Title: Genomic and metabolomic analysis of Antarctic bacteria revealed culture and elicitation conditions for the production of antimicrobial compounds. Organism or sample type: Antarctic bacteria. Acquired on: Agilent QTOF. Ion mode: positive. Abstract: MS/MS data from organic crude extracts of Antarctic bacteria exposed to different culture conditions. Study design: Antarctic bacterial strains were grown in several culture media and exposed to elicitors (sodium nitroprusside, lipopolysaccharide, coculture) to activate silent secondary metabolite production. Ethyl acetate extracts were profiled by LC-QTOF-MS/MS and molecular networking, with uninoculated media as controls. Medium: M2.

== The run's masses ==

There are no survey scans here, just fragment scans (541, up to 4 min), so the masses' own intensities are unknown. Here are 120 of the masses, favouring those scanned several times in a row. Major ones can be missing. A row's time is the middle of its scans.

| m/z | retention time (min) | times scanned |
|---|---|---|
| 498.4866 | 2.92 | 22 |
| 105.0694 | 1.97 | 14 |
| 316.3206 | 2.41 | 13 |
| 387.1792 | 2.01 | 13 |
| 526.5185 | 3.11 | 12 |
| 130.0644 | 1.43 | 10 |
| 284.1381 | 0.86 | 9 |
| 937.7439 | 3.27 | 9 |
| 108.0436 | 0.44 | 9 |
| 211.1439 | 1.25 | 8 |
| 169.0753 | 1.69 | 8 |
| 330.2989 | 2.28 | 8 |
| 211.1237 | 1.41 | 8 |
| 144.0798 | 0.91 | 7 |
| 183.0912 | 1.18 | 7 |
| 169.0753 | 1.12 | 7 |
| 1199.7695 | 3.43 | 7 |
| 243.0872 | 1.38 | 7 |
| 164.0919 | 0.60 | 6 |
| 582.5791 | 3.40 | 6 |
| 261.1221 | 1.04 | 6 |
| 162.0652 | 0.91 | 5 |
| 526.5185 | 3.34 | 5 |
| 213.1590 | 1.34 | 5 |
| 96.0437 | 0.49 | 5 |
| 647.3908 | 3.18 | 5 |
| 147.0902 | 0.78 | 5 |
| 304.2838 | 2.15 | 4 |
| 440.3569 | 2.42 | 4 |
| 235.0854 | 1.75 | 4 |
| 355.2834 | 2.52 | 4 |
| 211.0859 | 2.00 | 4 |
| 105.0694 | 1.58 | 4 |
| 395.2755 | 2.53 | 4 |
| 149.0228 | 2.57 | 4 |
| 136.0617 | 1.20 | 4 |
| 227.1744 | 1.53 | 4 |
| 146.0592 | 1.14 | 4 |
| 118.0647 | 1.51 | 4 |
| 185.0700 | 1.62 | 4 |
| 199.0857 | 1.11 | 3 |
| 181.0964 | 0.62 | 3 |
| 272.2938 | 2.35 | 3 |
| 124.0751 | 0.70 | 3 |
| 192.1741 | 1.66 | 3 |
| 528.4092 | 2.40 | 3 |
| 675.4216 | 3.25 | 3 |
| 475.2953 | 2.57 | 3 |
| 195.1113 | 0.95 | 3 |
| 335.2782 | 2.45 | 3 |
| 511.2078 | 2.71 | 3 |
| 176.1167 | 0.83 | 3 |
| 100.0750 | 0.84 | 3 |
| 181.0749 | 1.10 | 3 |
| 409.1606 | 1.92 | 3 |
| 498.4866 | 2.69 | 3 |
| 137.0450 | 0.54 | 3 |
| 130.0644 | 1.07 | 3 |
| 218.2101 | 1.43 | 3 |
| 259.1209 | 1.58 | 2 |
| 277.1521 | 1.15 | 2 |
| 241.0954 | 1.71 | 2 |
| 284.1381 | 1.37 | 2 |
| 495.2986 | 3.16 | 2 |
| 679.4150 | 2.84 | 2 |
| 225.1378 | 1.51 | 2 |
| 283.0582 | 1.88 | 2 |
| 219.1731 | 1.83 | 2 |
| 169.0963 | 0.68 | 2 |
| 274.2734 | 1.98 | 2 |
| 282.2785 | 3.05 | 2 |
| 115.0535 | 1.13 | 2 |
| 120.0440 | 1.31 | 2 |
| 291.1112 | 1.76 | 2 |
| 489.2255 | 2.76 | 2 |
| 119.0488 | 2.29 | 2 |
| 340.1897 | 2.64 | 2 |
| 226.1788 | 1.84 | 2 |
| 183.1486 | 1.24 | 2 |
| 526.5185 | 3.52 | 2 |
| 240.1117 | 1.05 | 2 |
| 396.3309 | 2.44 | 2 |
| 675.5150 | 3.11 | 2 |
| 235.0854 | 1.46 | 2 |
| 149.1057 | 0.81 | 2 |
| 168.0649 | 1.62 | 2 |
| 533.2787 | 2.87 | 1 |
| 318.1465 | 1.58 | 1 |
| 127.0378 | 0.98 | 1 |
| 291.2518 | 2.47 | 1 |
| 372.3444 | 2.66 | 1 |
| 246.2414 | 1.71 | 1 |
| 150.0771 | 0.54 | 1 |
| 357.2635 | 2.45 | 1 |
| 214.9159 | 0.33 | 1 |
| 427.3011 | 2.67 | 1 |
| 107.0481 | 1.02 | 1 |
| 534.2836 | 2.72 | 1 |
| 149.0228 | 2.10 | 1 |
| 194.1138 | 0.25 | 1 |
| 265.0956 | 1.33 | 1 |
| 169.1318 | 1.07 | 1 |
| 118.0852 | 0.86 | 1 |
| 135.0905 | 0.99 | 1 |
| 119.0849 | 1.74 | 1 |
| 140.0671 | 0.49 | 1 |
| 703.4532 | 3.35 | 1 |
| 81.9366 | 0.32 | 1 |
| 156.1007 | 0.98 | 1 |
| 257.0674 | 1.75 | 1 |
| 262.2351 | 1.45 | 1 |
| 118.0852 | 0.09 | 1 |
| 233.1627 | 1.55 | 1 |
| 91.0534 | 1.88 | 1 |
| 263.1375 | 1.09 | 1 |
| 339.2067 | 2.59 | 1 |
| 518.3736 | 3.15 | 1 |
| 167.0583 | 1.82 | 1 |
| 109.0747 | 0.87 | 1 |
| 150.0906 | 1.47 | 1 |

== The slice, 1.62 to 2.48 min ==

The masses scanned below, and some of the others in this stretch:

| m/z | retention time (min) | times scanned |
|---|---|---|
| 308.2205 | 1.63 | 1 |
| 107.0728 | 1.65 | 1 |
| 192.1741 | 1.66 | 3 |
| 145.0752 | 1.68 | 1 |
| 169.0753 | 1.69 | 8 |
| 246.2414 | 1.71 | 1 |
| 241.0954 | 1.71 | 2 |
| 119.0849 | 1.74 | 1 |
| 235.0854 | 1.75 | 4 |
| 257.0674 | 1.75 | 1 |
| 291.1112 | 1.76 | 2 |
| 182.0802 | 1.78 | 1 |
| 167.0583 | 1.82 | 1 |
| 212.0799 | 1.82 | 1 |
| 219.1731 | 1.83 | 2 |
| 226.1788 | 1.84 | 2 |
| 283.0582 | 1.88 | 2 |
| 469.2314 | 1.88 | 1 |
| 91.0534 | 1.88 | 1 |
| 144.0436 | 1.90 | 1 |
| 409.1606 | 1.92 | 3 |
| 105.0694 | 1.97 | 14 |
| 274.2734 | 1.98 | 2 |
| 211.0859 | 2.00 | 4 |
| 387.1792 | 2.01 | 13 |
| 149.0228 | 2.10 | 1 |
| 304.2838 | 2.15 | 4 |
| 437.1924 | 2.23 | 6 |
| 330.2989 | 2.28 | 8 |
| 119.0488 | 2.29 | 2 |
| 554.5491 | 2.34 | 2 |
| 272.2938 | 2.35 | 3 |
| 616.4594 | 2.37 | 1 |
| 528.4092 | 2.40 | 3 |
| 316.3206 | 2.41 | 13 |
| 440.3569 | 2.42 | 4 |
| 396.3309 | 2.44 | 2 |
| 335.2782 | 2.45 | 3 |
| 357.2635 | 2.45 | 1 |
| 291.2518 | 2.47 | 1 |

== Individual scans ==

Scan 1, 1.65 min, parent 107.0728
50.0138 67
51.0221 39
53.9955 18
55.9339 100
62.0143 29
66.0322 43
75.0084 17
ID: Precursor loses C2H7N to 62.0143.

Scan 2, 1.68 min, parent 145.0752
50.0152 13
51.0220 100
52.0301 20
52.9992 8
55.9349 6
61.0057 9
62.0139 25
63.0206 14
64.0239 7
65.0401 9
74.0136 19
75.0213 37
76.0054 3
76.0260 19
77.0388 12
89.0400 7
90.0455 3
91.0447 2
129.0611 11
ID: C9H9N2+; most likely C9H8N2 as [M+H]+. No structure assigned. Estimated probability 0.90.
Peak formulas, by exact mass: 51.0220 C4H3+; 77.0388 C6H5+

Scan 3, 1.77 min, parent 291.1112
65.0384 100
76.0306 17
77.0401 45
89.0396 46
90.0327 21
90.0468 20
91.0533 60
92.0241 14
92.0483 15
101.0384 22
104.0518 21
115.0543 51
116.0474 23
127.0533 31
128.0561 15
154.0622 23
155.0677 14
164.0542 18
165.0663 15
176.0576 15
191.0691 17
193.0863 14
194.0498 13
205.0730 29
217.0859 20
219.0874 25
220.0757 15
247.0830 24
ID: By mass alone: 115.0543 C9H7+, 101.0384 C8H5+. Tentative formulas, best first: C10H19N4O4S+, score 0.08.

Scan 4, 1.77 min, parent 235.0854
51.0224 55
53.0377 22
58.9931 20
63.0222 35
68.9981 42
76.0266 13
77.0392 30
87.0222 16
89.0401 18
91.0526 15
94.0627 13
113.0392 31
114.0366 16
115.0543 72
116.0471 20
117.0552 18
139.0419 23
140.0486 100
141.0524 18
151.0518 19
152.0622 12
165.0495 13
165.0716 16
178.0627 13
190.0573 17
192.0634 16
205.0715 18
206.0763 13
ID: C15H11N2O+; most likely C15H10N2O as [M+H]+. No structure assigned. This scan alone may not settle the call. Estimated probability 0.87.
Candidates for C15H10N2O [M+H]+, with the chance of each: Cc1cc(=O)c2nccc3c4ccccc4n1c23, p=0.14; other, p=0.86
Peak formulas, by exact mass: 51.0224 C4H3+; 53.0377 C4H5+; 63.0222 C5H3+; 77.0392 C6H5+; 91.0526 C7H7+; 113.0392 C9H5+; 115.0543 C9H7+; 140.0486 C10H6N+; 178.0627 C13H8N+

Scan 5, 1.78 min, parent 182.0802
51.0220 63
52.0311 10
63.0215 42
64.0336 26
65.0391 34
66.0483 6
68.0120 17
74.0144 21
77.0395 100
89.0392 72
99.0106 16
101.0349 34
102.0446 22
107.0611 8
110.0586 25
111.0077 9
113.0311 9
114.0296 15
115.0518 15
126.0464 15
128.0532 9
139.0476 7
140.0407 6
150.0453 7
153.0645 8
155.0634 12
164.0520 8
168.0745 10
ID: C9H12NO3+; most likely C9H11NO3 as [M+H]+. No structure assigned. Estimated probability 0.84.
Peak formulas, by exact mass: 51.0220 C4H3+; 63.0215 C5H3+; 65.0391 C5H5+; 68.0120 C3H2NO+; 77.0395 C6H5+; 89.0392 C7H5+; 110.0586 C6H8NO+; 111.0077 C5H3O3+

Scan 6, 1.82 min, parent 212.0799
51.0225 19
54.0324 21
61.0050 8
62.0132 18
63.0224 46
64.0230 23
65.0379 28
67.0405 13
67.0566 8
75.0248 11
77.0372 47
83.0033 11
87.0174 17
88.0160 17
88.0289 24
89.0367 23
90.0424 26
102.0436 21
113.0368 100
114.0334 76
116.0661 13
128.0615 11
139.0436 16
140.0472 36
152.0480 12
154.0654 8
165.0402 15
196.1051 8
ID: By mass alone: 54.0324 C3H4N+. Tentative formulas, best first: C12H10N3O+, score 0.23.

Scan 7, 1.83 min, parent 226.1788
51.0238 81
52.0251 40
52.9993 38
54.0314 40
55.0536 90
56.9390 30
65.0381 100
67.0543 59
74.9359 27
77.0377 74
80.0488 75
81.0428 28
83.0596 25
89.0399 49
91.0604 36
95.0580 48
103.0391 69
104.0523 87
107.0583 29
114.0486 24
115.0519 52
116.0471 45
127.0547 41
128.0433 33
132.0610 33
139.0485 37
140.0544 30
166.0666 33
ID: By mass alone: 67.0543 C5H7+, 55.0536 C4H7+, 51.0238 C4H3+.

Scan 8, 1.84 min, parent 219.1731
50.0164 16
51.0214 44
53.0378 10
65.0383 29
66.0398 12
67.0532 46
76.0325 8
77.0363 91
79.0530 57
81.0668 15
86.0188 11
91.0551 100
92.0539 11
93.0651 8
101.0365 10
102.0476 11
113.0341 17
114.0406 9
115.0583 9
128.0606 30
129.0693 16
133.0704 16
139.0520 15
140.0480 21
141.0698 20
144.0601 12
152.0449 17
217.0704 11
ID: C15H23O+; most likely C15H22O as [M+H]+. No structure assigned. Much of the strong signal is not assigned to this ion.

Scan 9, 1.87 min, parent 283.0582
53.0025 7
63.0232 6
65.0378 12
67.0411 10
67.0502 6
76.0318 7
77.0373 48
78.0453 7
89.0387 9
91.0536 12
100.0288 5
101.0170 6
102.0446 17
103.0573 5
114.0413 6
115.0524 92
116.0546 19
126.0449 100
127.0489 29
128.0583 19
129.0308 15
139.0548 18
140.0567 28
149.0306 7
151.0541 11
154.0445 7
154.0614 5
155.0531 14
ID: Best ion formula, uncertain: C16H11O5+. This scan alone may not settle the call. Estimated probability 0.86.
Peak formulas, by exact mass: 53.0025 C3HO+; 63.0232 C5H3+; 65.0378 C5H5+; 77.0373 C6H5+; 89.0387 C7H5+; 115.0524 C9H7+; 139.0548 C11H7+; 151.0541 C12H7+

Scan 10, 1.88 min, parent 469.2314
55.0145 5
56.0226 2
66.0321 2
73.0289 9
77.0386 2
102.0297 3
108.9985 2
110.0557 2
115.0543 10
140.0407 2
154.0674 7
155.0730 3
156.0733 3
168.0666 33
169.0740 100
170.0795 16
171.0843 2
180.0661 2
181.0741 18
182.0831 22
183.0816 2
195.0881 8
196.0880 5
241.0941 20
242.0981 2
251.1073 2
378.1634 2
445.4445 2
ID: Best ion formula, uncertain: C26H38KO5+. This ion alone may not settle the call. Much of the strong signal is not assigned to this ion.

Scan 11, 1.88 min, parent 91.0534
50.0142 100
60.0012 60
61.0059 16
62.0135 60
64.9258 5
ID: Best ion formula, uncertain: C7H7+. This scan alone may not settle the call. Estimated probability 0.81.

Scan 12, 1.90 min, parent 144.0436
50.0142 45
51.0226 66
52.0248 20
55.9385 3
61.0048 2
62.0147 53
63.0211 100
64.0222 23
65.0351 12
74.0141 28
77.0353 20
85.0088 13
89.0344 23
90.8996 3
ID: Best ion formula, uncertain: C9H6NO+. This spectrum alone may not be enough to confirm it. Much of the strong signal is not assigned to this ion.

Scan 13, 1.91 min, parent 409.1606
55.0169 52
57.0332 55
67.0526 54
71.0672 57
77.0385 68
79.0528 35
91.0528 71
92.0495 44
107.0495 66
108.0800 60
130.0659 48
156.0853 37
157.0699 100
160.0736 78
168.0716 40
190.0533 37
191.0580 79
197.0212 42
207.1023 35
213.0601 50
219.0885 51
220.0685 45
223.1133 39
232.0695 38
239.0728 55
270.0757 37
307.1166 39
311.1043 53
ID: By mass alone: 92.0495 C6H6N+, 77.0385 C6H5+, 57.0332 C3H5O+, 55.0169 C3H3O+.

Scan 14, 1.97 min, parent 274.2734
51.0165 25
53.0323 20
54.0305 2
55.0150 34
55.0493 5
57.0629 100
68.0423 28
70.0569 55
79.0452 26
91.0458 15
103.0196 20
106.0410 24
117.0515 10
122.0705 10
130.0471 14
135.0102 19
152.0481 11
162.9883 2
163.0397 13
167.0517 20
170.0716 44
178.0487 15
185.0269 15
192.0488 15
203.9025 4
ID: Best ion formula, uncertain: C16H36NO2+. Much of the strong signal is not assigned to this ion.

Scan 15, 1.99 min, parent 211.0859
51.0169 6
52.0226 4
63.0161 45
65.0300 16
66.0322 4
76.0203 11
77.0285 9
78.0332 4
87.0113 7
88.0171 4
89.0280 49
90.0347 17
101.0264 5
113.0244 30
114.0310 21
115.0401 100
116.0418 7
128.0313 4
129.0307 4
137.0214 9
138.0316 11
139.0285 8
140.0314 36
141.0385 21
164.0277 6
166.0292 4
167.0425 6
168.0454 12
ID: Best ion formula, uncertain: C13H11N2O+. This scan alone may not settle the call. Much of the strong signal is not assigned to this ion.

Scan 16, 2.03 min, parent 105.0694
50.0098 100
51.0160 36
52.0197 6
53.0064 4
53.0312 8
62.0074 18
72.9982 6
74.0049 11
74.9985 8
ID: The ion is C8H9+. Much of the strong signal is not assigned to this ion.

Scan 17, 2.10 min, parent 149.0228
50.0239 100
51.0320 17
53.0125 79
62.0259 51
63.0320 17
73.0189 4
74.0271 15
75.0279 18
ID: Best ion formula, uncertain: C8H5O3+. Much of the strong signal is not assigned to this ion.

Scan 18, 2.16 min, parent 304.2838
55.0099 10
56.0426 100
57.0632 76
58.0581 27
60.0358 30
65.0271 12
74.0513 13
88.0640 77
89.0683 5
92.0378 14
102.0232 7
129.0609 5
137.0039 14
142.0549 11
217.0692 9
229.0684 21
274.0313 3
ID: Best ion formula, uncertain: C17H38NO3+. This ion alone may not settle the call. Much of the strong signal is not assigned to this ion.

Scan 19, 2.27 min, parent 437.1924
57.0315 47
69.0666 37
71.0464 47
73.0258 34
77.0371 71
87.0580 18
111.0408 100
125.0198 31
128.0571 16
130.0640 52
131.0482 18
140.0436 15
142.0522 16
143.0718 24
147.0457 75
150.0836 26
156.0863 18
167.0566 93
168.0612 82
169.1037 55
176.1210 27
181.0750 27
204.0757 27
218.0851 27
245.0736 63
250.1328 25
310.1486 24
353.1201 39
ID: Best ion formula, uncertain: C24H30NaO6+. This scan alone may not settle the call.

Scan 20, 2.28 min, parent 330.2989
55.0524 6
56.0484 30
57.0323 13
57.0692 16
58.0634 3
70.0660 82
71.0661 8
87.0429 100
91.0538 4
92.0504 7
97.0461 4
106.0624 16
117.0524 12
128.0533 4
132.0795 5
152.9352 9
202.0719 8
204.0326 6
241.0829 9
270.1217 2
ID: The ion is C19H40NO3+. Estimated probability 0.98.
Peak formulas, by exact mass: 55.0524 C4H7+; 56.0484 C3H6N+; 57.0323 C3H5O+; 57.0692 C4H9+; 70.0660 C4H8N+; 87.0429 C4H7O2+; 91.0538 C7H7+; 92.0504 C6H6N+

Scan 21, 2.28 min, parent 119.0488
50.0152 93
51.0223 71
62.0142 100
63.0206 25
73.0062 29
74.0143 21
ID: The ion is C8H7O+. Estimated probability 1.00.
Peak formulas, by exact mass: 51.0223 C4H3+

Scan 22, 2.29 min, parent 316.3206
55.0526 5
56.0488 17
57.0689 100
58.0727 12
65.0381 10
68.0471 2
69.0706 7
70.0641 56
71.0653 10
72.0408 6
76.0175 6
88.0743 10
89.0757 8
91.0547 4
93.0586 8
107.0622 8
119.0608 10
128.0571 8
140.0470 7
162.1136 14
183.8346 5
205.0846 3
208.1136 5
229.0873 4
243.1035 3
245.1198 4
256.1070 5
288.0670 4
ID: C19H42NO2+; most likely C19H41NO2 as [M+H]+. No structure assigned. Estimated probability 0.88.
Candidates for C19H41NO2 [M+H]+, with the chance of each: 2-[2-hydroxyethyl(pentadecyl)amino]ethanol, CCCCCCCCCCCCCCCN(CCO)CCO, p=0.55; other, p=0.45
Peak formulas, by exact mass: 55.0526 C4H7+; 56.0488 C3H6N+; 57.0689 C4H9+; 65.0381 C5H5+; 69.0706 C5H9+; 70.0641 C4H8N+; 88.0743 C4H10NO+

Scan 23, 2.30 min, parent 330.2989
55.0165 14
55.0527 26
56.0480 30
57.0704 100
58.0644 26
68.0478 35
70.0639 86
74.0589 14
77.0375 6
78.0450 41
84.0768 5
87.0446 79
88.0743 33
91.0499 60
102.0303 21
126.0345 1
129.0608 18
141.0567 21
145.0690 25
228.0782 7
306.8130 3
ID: The ion is C19H40NO3+. Estimated probability 0.94.
Peak formulas, by exact mass: 55.0165 C3H3O+; 55.0527 C4H7+; 56.0480 C3H6N+; 57.0704 C4H9+; 58.0644 C3H8N+; 68.0478 C4H6N+; 70.0639 C4H8N+; 74.0589 C3H8NO+; 77.0375 C6H5+; 87.0446 C4H7O2+; 88.0743 C4H10NO+

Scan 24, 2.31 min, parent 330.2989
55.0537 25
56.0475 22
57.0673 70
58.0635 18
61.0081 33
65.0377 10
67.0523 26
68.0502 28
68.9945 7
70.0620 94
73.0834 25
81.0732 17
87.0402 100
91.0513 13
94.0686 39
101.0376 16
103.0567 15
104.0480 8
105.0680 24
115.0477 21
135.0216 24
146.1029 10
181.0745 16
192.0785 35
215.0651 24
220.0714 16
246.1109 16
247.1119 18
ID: Best ion formula, uncertain: C19H40NO3+. Much of the strong signal is not assigned to this ion.

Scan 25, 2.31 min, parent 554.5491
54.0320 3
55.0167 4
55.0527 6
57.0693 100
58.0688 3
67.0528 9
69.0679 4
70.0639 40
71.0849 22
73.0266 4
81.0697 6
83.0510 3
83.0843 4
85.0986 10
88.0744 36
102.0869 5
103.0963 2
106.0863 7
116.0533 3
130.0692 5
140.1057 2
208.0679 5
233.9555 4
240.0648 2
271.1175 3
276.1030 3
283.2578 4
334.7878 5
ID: Best ion formula, uncertain: C35H72NO3+. Estimated probability 0.88.
Peak formulas, by exact mass: 55.0167 C3H3O+; 55.0527 C4H7+; 57.0693 C4H9+; 67.0528 C5H7+; 71.0849 C5H11+; 73.0266 C3H5O2+; 81.0697 C6H9+; 83.0843 C6H11+

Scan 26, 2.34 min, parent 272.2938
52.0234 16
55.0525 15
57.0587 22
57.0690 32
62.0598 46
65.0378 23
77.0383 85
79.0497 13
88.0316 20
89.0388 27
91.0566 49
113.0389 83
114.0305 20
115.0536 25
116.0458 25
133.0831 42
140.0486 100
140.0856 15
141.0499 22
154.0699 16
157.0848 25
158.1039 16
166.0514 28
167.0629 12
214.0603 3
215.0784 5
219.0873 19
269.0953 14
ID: Best ion formula, uncertain: C17H38NO+. This scan alone may not settle the call.

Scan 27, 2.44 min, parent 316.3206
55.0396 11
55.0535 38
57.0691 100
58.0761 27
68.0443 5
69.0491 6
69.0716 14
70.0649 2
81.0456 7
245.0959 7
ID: The ion is C19H42NO2+. Estimated probability 0.96.
Peak formulas, by exact mass: 55.0535 C4H7+; 57.0691 C4H9+

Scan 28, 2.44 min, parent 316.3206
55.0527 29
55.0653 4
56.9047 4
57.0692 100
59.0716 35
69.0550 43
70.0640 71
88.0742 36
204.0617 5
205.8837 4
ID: The ion is C19H42NO2+. Estimated probability 1.00.
Peak formulas, by exact mass: 55.0527 C4H7+; 57.0692 C4H9+; 70.0640 C4H8N+; 88.0742 C4H10NO+

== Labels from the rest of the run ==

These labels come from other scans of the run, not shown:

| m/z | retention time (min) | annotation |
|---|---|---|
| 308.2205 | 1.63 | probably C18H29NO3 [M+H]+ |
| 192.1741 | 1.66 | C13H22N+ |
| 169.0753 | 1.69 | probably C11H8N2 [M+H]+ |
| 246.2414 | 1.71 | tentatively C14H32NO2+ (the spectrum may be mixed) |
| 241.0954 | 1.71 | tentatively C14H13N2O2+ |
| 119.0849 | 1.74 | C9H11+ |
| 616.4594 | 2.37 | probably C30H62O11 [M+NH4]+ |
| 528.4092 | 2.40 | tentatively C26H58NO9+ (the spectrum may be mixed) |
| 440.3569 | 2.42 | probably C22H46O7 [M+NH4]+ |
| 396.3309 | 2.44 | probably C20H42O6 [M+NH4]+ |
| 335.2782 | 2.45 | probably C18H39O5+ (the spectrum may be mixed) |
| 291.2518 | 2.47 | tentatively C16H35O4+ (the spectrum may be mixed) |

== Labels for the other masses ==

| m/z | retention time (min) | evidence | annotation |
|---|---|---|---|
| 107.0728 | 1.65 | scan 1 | no label |
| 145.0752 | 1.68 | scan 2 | probably C9H8N2 [M+H]+ |
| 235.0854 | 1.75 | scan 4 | probably C15H10N2O [M+H]+ |
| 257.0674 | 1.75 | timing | probably [M+Na]+ of the molecule that gives 235.0854 (C15H10N2O) |
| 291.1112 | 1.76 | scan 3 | no label |
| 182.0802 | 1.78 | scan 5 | probably C9H11NO3 [M+H]+ |
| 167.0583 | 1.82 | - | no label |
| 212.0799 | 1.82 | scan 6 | no label |
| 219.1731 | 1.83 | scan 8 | probably C15H22O [M+H]+ (the spectrum may be mixed) |
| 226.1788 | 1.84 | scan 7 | no label |
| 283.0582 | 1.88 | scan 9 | tentatively C16H11O5+ |
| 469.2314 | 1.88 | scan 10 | tentatively C26H38KO5+ (the spectrum may be mixed) |
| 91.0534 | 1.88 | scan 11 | tentatively C7H7+ |
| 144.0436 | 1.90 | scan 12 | tentatively C9H6NO+ (the spectrum may be mixed) |
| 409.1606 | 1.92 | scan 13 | no label |
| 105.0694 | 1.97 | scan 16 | probably C8H9+ (the spectrum may be mixed) |
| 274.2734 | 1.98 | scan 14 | tentatively C16H36NO2+ (the spectrum may be mixed) |
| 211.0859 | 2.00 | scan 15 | tentatively C13H11N2O+ (the spectrum may be mixed) |
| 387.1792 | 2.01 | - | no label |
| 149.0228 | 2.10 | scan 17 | tentatively C8H5O3+ (the spectrum may be mixed) |
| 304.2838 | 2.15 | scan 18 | tentatively C17H38NO3+ (the spectrum may be mixed) |
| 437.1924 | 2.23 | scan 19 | tentatively C24H30NaO6+ |
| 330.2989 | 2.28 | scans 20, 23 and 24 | C19H40NO3+ |
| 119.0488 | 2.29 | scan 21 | C8H7O+ |
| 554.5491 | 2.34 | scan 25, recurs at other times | tentatively C35H72NO3+ (perhaps background, or a peak's tail) |
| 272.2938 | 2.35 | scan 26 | tentatively C17H38NO+ |
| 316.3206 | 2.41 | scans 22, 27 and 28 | probably C19H41NO2 [M+H]+ |
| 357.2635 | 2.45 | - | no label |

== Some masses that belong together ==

- At 1.75 min, 2 masses probably come from one molecule, C15H10N2O: 235.0854 [M+H]+ and 257.0674 [M+Na]+.